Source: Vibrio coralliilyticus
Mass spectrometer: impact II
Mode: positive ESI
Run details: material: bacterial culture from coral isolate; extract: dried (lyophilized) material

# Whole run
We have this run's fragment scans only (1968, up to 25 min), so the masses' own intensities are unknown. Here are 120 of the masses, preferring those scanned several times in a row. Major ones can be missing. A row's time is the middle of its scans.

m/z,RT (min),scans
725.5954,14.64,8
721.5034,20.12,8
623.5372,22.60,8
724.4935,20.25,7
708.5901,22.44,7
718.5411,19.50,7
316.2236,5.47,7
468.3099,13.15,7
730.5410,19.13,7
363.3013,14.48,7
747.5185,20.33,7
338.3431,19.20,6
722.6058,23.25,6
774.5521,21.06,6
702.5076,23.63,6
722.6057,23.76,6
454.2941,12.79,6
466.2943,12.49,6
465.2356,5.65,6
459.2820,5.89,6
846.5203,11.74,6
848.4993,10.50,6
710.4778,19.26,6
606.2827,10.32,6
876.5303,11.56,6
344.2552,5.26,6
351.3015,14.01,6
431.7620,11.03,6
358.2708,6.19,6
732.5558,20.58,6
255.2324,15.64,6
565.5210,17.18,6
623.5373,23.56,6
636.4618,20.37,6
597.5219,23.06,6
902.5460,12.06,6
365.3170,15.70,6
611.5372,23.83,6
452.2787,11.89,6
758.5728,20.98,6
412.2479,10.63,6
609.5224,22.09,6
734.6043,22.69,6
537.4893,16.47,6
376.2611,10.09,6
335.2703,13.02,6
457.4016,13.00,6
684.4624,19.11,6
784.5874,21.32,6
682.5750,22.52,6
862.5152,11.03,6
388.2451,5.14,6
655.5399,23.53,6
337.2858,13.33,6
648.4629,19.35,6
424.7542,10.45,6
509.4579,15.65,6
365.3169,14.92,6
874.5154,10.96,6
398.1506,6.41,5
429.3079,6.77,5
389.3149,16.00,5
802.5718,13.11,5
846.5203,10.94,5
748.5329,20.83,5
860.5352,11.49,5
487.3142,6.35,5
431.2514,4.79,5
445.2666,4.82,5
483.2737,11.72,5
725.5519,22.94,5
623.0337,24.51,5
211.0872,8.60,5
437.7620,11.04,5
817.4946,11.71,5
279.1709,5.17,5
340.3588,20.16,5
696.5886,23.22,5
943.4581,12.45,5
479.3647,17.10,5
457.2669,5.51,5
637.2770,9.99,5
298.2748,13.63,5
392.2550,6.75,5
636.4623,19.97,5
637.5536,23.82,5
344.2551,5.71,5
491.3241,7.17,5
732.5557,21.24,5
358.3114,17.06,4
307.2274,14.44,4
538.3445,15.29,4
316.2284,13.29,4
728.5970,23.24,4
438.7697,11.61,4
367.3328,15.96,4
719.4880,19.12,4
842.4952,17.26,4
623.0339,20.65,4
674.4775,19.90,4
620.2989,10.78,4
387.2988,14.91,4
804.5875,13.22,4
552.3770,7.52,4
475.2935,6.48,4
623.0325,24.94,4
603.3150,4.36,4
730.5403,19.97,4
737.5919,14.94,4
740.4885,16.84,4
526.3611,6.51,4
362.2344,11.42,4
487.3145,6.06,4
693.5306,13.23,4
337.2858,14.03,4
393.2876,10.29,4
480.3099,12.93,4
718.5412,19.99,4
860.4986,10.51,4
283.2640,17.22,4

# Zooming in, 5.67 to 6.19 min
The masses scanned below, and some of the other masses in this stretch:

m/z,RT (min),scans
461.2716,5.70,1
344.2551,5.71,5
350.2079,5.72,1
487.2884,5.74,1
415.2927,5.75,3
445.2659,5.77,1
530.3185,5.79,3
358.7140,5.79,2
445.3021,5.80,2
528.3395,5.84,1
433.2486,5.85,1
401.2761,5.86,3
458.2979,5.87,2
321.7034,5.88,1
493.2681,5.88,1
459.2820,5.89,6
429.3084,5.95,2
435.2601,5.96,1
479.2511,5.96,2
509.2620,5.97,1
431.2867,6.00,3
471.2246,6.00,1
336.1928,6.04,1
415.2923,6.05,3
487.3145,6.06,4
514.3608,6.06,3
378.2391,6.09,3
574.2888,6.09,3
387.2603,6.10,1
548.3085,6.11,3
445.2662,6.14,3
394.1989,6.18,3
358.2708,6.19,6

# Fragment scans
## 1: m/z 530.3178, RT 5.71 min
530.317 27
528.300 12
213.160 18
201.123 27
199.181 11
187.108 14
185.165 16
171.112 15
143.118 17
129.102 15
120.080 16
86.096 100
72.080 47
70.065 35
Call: Small ions: 129.102 C6H13N2O+, 120.080 C8H10N+, 86.096 C5H12N+, 72.080 C4H10N+, 70.065 C4H8N+. Commonly read as 120.080 (phenylalanine immonium), 86.096 (leucine or isoleucine immonium), 70.065 (proline immonium), though other structures fit.

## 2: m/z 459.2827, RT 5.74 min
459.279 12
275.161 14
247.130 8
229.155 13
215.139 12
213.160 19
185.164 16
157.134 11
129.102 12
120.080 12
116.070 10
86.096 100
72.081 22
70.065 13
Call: Best ion formula, uncertain: C21H39N4O7+. Estimated probability 0.69.
Assigned peaks:
- m/z 70.065 C4H8N+
- m/z 72.081 C4H10N+
- m/z 86.096 C5H12N+
- m/z 116.070 C5H10NO2+
- m/z 120.080 C8H10N+
- m/z 129.102 C6H13N2O+
- m/z 157.134 C8H17N2O+
- m/z 185.164 C10H21N2O+
- m/z 213.160 C11H21N2O2+
- m/z 215.139 C10H19N2O3+
- m/z 229.155 C11H21N2O3+
- m/z 275.161 C12H23N2O5+
- m/z 459.279 C21H39N4O7+ (precursor)

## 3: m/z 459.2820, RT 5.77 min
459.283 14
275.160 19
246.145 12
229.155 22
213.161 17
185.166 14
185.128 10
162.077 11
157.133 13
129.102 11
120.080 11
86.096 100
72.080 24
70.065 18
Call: Small ions: 129.102 C6H13N2O+, 120.080 C8H10N+, 86.096 C5H12N+, 72.080 C4H10N+, 70.065 C4H8N+. Commonly read as 86.096 (leucine or isoleucine immonium), 70.065 (proline immonium), though other structures fit. Formula candidates: C21H39N4O7+, score 0.10.

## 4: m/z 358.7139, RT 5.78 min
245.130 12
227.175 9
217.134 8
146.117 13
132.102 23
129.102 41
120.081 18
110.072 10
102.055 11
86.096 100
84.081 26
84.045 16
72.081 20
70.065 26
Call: Small ions: 146.117 C7H16NO2+, 132.102 C6H14NO2+, 129.102 C6H13N2O+, 120.081 C8H10N+, 102.055 C4H8NO2+, 86.096 C5H12N+, 84.081 C5H10N+, 84.045 C4H6NO+, 72.081 C4H10N+, 70.065 C4H8N+. Commonly read as 120.081 (phenylalanine immonium), 86.096 (leucine or isoleucine immonium), 84.081 (lysine or pipecolate immonium), though other structures fit.

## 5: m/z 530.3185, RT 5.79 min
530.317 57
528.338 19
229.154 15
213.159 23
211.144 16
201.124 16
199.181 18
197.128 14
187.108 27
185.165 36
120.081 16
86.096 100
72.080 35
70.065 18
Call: Small ions: 120.081 C8H10N+, 86.096 C5H12N+, 72.080 C4H10N+, 70.065 C4H8N+. Commonly read as 120.081 (phenylalanine immonium), 86.096 (leucine or isoleucine immonium), 70.065 (proline immonium), though other structures fit.

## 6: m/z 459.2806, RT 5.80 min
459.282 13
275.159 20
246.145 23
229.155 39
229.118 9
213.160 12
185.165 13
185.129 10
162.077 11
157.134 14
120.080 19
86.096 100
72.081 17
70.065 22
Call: Small ions: 157.134 C8H17N2O+, 120.080 C8H10N+, 86.096 C5H12N+, 72.081 C4H10N+, 70.065 C4H8N+. Commonly read as 120.080 (phenylalanine immonium), 86.096 (leucine or isoleucine immonium), 70.065 (proline immonium), though other structures fit.

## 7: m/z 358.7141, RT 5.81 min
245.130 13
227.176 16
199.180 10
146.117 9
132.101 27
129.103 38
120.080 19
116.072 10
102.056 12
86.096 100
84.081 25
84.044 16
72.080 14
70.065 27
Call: Small ions: 129.103 C6H13N2O+, 120.080 C8H10N+, 102.056 C4H8NO2+, 86.096 C5H12N+, 84.081 C5H10N+, 84.044 C4H6NO+, 72.080 C4H10N+, 70.065 C4H8N+. Commonly read as 120.080 (phenylalanine immonium), 86.096 (leucine or isoleucine immonium), 84.081 (lysine or pipecolate immonium), though other structures fit.

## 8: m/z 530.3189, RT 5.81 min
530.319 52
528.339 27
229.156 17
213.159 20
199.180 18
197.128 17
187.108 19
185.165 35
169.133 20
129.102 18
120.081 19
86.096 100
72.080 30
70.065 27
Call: Small ions: 129.102 C6H13N2O+, 120.081 C8H10N+, 86.096 C5H12N+, 72.080 C4H10N+, 70.065 C4H8N+. Commonly read as 120.081 (phenylalanine immonium), 86.096 (leucine or isoleucine immonium), 70.065 (proline immonium), though other structures fit.

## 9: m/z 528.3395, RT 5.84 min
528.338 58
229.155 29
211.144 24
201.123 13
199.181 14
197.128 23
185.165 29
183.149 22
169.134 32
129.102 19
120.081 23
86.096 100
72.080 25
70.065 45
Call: Small ions: 169.134 C9H17N2O+, 120.081 C8H10N+, 86.096 C5H12N+, 72.080 C4H10N+, 70.065 C4H8N+. Commonly read as 120.081 (phenylalanine immonium), 86.096 (leucine or isoleucine immonium), 70.065 (proline immonium), though other structures fit.

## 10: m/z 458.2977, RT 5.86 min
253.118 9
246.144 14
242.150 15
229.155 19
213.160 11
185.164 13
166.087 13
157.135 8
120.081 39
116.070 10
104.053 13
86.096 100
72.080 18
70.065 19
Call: Ion C21H40N5O6+, likely [M+H]+ of C21H39N5O6; structure open. Estimated probability 0.73.
Assigned peaks:
- m/z 70.065 C4H8N+
- m/z 72.080 C4H10N+
- m/z 86.096 C5H12N+
- m/z 116.070 C5H10NO2+
- m/z 120.081 C8H10N+
- m/z 166.087 C9H12NO2+
- m/z 185.164 C10H21N2O+
- m/z 213.160 C11H21N2O2+
- m/z 229.155 C11H21N2O3+
- m/z 242.150 C11H20N3O3+
- m/z 246.144 C10H20N3O4+
- m/z 253.118 C12H17N2O4+

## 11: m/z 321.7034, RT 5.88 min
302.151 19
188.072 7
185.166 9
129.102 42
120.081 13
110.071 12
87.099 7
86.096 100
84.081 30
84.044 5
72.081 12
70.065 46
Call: Small ions: 120.081 C8H10N+, 110.071 C5H8N3+, 86.096 C5H12N+, 84.081 C5H10N+, 72.081 C4H10N+, 70.065 C4H8N+. Commonly read as 86.096 (leucine or isoleucine immonium), 84.081 (lysine or pipecolate immonium), 70.065 (proline immonium), though other structures fit.

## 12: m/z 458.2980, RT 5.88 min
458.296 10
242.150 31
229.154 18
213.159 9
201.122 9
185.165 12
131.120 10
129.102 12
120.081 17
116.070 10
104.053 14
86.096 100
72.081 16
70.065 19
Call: Ion C21H40N5O6+, likely [M+H]+ of C21H39N5O6; structure open. Estimated probability 0.73.
Assigned peaks:
- m/z 70.065 C4H8N+
- m/z 72.081 C4H10N+
- m/z 86.096 C5H12N+
- m/z 116.070 C5H10NO2+
- m/z 120.081 C8H10N+
- m/z 129.102 C6H13N2O+
- m/z 185.165 C10H21N2O+
- m/z 213.159 C11H21N2O2+
- m/z 229.154 C11H21N2O3+
- m/z 242.150 C11H20N3O3+
- m/z 458.296 C21H40N5O6+ (precursor)

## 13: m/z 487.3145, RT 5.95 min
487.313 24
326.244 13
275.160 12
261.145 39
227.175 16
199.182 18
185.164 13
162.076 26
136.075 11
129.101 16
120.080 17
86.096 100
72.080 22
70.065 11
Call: Small ions: 120.080 C8H10N+, 86.096 C5H12N+, 72.080 C4H10N+, 70.065 C4H8N+. Commonly read as 120.080 (phenylalanine immonium), 86.096 (leucine or isoleucine immonium), though other structures fit.

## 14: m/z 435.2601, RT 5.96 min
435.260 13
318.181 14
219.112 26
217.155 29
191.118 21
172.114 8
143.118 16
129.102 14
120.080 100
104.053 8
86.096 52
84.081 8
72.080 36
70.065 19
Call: Small ions: 143.118 C7H15N2O+, 120.080 C8H10N+, 86.096 C5H12N+, 84.081 C5H10N+, 72.080 C4H10N+, 70.065 C4H8N+. Commonly read as 120.080 (phenylalanine immonium), 86.096 (leucine or isoleucine immonium), 70.065 (proline immonium), though other structures fit.

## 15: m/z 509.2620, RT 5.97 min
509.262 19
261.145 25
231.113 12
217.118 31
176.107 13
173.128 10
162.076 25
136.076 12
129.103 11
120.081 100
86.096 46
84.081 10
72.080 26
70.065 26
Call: Best ion formula, uncertain: C24H37N4O8+. Estimated probability 0.78.
Assigned peaks:
- m/z 70.065 C4H8N+
- m/z 72.080 C4H10N+
- m/z 84.081 C5H10N+
- m/z 86.096 C5H12N+
- m/z 120.081 C8H10N+
- m/z 129.103 C6H13N2O+
- m/z 136.076 C8H10NO+
- m/z 162.076 C6H12NO4+
- m/z 173.128 C8H17N2O2+
- m/z 176.107 C11H14NO+
- m/z 217.118 C9H17N2O4+
- m/z 231.113 C13H15N2O2+
- m/z 261.145 C11H21N2O5+
- m/z 509.262 C24H37N4O8+ (precursor)

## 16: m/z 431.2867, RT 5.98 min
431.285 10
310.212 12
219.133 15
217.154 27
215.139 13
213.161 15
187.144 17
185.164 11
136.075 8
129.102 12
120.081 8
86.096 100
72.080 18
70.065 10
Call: Best ion formula, uncertain: C20H39N4O6+. Estimated probability 0.58.
Assigned peaks:
- m/z 70.065 C4H8N+
- m/z 72.080 C4H10N+
- m/z 86.096 C5H12N+
- m/z 120.081 C8H10N+
- m/z 129.102 C6H13N2O+
- m/z 136.075 C8H10NO+
- m/z 185.164 C10H21N2O+
- m/z 187.144 C9H19N2O2+
- m/z 213.161 C11H21N2O2+
- m/z 215.139 C10H19N2O3+
- m/z 217.154 C10H21N2O3+
- m/z 219.133 C9H19N2O4+
- m/z 310.212 C16H28N3O3+
- m/z 431.285 C20H39N4O6+ (precursor)

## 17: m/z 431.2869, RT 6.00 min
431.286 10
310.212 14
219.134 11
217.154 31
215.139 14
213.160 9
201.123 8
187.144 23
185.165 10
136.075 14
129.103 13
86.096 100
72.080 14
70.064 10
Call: Best ion formula, uncertain: C20H39N4O6+. Estimated probability 0.58.
Assigned peaks:
- m/z 70.064 C4H8N+
- m/z 72.080 C4H10N+
- m/z 86.096 C5H12N+
- m/z 129.103 C6H13N2O+
- m/z 136.075 C8H10NO+
- m/z 185.165 C10H21N2O+
- m/z 187.144 C9H19N2O2+
- m/z 201.123 C9H17N2O3+
- m/z 213.160 C11H21N2O2+
- m/z 215.139 C10H19N2O3+
- m/z 217.154 C10H21N2O3+
- m/z 219.134 C9H19N2O4+
- m/z 310.212 C16H28N3O3+
- m/z 431.286 C20H39N4O6+ (precursor)

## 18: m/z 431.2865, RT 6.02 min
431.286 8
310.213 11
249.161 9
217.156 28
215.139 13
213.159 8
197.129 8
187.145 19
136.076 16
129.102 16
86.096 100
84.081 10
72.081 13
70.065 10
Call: Best ion formula, uncertain: C20H39N4O6+. Estimated probability 0.58.
Assigned peaks:
- m/z 70.065 C4H8N+
- m/z 72.081 C4H10N+
- m/z 84.081 C5H10N+
- m/z 86.096 C5H12N+
- m/z 129.102 C6H13N2O+
- m/z 136.076 C8H10NO+
- m/z 187.145 C9H19N2O2+
- m/z 197.129 C10H17N2O2+
- m/z 213.159 C11H21N2O2+
- m/z 215.139 C10H19N2O3+
- m/z 217.156 C10H21N2O3+
- m/z 431.286 C20H39N4O6+ (precursor)

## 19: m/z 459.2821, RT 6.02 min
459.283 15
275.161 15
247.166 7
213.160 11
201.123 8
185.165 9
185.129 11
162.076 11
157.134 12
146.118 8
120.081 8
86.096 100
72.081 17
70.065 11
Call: Small ions: 157.134 C8H17N2O+, 146.118 C7H16NO2+, 120.081 C8H10N+, 86.096 C5H12N+, 72.081 C4H10N+, 70.065 C4H8N+. Commonly read as 86.096 (leucine or isoleucine immonium), though other structures fit.

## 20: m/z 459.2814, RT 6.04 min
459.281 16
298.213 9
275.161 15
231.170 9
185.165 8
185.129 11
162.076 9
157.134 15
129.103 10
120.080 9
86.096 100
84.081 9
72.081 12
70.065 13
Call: Small ions: 157.134 C8H17N2O+, 120.080 C8H10N+, 86.096 C5H12N+, 84.081 C5H10N+, 72.081 C4H10N+, 70.065 C4H8N+. Commonly read as 86.096 (leucine or isoleucine immonium), though other structures fit.

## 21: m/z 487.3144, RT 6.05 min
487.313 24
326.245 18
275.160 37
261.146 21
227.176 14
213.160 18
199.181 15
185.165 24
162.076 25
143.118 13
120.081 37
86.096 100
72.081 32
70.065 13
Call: Small ions: 120.081 C8H10N+, 86.096 C5H12N+, 72.081 C4H10N+, 70.065 C4H8N+. Commonly read as 120.081 (phenylalanine immonium), 86.096 (leucine or isoleucine immonium), though other structures fit.

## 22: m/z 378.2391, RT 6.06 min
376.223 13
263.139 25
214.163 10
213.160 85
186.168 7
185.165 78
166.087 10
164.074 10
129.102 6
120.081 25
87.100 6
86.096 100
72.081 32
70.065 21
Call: Tentatively Leu-Val-Phe, CC(C)CC(N)C(=O)NC(C(=O)NC(Cc1ccccc1)C(=O)O)C(C)C or a related isomer (C20H31N3O4, [M+H]+). Estimated probability 0.52.
Possible structures for C20H31N3O4 [M+H]+ (probability):
- Leu-Val-Phe, CC(C)CC(N)C(=O)NC(C(=O)NC(Cc1ccccc1)C(=O)O)C(C)C 0.18
- Ile-Val-Phe, CCC(C)C(N)C(=O)NC(C(=O)NC(Cc1ccccc1)C(=O)O)C(C)C 0.09
- Val-Ile-Phe, CCC(C)C(NC(=O)C(N)C(C)C)C(=O)NC(Cc1ccccc1)C(=O)O 0.03
- none of these 0.70
Assigned peaks:
- m/z 70.065 C4H8N+
- m/z 72.081 C4H10N+
- m/z 86.096 C5H12N+
- m/z 120.081 C8H10N+
- m/z 129.102 C6H13N2O+
- m/z 166.087 C9H12NO2+
- m/z 185.165 C10H21N2O+
- m/z 213.160 C11H21N2O2+
- m/z 263.139 C14H19N2O3+

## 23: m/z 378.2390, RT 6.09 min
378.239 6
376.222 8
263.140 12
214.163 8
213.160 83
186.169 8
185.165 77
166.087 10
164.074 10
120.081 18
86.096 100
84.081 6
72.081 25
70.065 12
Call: Tentatively Leu-Val-Phe, CC(C)CC(N)C(=O)NC(C(=O)NC(Cc1ccccc1)C(=O)O)C(C)C or a related isomer (C20H31N3O4, [M+H]+). Estimated probability 0.52.
Possible structures for C20H31N3O4 [M+H]+ (probability):
- Leu-Val-Phe, CC(C)CC(N)C(=O)NC(C(=O)NC(Cc1ccccc1)C(=O)O)C(C)C 0.18
- Ile-Val-Phe, CCC(C)C(N)C(=O)NC(C(=O)NC(Cc1ccccc1)C(=O)O)C(C)C 0.09
- Val-Ile-Phe, CCC(C)C(NC(=O)C(N)C(C)C)C(=O)NC(Cc1ccccc1)C(=O)O 0.03
- none of these 0.70
Assigned peaks:
- m/z 70.065 C4H8N+
- m/z 72.081 C4H10N+
- m/z 84.081 C5H10N+
- m/z 86.096 C5H12N+
- m/z 120.081 C8H10N+
- m/z 166.087 C9H12NO2+
- m/z 185.165 C10H21N2O+
- m/z 213.160 C11H21N2O2+
- m/z 263.140 C17H17N3+•
- m/z 378.239 C20H32N3O4+ (precursor)

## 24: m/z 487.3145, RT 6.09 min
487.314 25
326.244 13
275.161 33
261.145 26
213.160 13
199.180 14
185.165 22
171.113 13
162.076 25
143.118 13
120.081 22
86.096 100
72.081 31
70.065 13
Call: Small ions: 143.118 C7H15N2O+, 120.081 C8H10N+, 86.096 C5H12N+, 72.081 C4H10N+, 70.065 C4H8N+. Commonly read as 120.081 (phenylalanine immonium), 86.096 (leucine or isoleucine immonium), though other structures fit.

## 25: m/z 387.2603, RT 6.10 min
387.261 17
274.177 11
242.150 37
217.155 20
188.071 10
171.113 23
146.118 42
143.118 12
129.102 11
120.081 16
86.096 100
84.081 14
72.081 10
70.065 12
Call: Ion C18H35N4O5+, likely [M+H]+ of C18H34N4O5; structure open. Estimated probability 0.78.
Assigned peaks:
- m/z 70.065 C4H8N+
- m/z 72.081 C4H10N+
- m/z 84.081 C5H10N+
- m/z 86.096 C5H12N+
- m/z 120.081 C8H10N+
- m/z 129.102 C6H13N2O+
- m/z 143.118 C7H15N2O+
- m/z 146.118 C7H16NO2+
- m/z 171.113 C8H15N2O2+
- m/z 188.071 C11H10NO2+
- m/z 217.155 C10H21N2O3+
- m/z 242.150 C11H20N3O3+
- m/z 387.261 C18H35N4O5+ (precursor)

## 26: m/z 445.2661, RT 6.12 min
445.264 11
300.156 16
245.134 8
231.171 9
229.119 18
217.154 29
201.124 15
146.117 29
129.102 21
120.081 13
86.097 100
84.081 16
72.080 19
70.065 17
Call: Small ions: 129.102 C6H13N2O+, 120.081 C8H10N+, 86.097 C5H12N+, 84.081 C5H10N+, 72.080 C4H10N+, 70.065 C4H8N+. Commonly read as 86.097 (leucine or isoleucine immonium), 84.081 (lysine or pipecolate immonium), 70.065 (proline immonium), though other structures fit. Formula candidates: C20H37N4O7+, score 0.09.

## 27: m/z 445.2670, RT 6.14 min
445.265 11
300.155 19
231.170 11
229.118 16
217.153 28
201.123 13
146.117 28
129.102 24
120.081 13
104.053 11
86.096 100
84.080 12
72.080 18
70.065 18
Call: Best ion formula, uncertain: C20H37N4O7+. The call may need more than this one scan. Estimated probability 0.75.
Assigned peaks:
- m/z 70.065 C4H8N+
- m/z 72.080 C4H10N+
- m/z 84.080 C5H10N+
- m/z 86.096 C5H12N+
- m/z 120.081 C8H10N+
- m/z 129.102 C6H13N2O+
- m/z 146.117 C7H16NO2+
- m/z 201.123 C9H17N2O3+
- m/z 229.118 C10H17N2O4+
- m/z 231.170 C11H23N2O3+
- m/z 300.155 C13H22N3O5+
- m/z 445.265 C20H37N4O7+ (precursor)

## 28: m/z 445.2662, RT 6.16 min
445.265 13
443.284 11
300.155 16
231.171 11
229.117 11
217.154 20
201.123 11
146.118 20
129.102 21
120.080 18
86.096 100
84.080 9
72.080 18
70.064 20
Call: Best ion formula, uncertain: C20H37N4O7+. The call may need more than this one scan. Estimated probability 0.69.
Assigned peaks:
- m/z 70.064 C4H8N+
- m/z 72.080 C4H10N+
- m/z 84.080 C5H10N+
- m/z 86.096 C5H12N+
- m/z 120.080 C8H10N+
- m/z 129.102 C6H13N2O+
- m/z 146.118 C7H16NO2+
- m/z 201.123 C9H17N2O3+
- m/z 217.154 C10H21N2O3+
- m/z 229.117 C10H17N2O4+
- m/z 231.171 C11H23N2O3+
- m/z 300.155 C13H22N3O5+
- m/z 445.265 C20H37N4O7+ (precursor)

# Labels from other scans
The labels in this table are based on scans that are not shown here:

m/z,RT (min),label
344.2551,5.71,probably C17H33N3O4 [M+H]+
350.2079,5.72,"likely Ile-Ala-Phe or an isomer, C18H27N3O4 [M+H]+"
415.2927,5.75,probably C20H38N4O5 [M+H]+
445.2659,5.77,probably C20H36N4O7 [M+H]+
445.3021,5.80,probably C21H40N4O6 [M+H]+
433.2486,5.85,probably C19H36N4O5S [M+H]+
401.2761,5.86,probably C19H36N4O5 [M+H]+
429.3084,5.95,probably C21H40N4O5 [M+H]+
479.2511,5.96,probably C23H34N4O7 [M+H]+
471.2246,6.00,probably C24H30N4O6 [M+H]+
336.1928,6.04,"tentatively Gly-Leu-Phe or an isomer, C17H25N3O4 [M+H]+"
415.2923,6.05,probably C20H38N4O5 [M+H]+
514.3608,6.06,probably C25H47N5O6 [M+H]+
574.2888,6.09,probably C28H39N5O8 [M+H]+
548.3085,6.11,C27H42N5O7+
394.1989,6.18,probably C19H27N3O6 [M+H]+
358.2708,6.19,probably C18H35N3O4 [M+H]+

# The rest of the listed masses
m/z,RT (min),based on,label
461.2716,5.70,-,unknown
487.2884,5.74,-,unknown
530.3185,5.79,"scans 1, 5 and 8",unknown
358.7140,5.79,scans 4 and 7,unknown
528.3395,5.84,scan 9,unknown
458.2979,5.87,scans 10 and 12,probably C21H39N5O6 [M+H]+
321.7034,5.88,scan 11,unknown
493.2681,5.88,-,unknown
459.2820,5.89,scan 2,tentatively C21H39N4O7+
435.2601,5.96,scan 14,unknown
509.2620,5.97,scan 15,tentatively C24H37N4O8+
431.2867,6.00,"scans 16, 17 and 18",tentatively C20H39N4O6+
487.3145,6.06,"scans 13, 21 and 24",unknown
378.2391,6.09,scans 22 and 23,"tentatively Leu-Val-Phe or an isomer, C20H31N3O4 [M+H]+"
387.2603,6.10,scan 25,probably C18H34N4O5 [M+H]+
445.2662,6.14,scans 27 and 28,tentatively C20H37N4O7+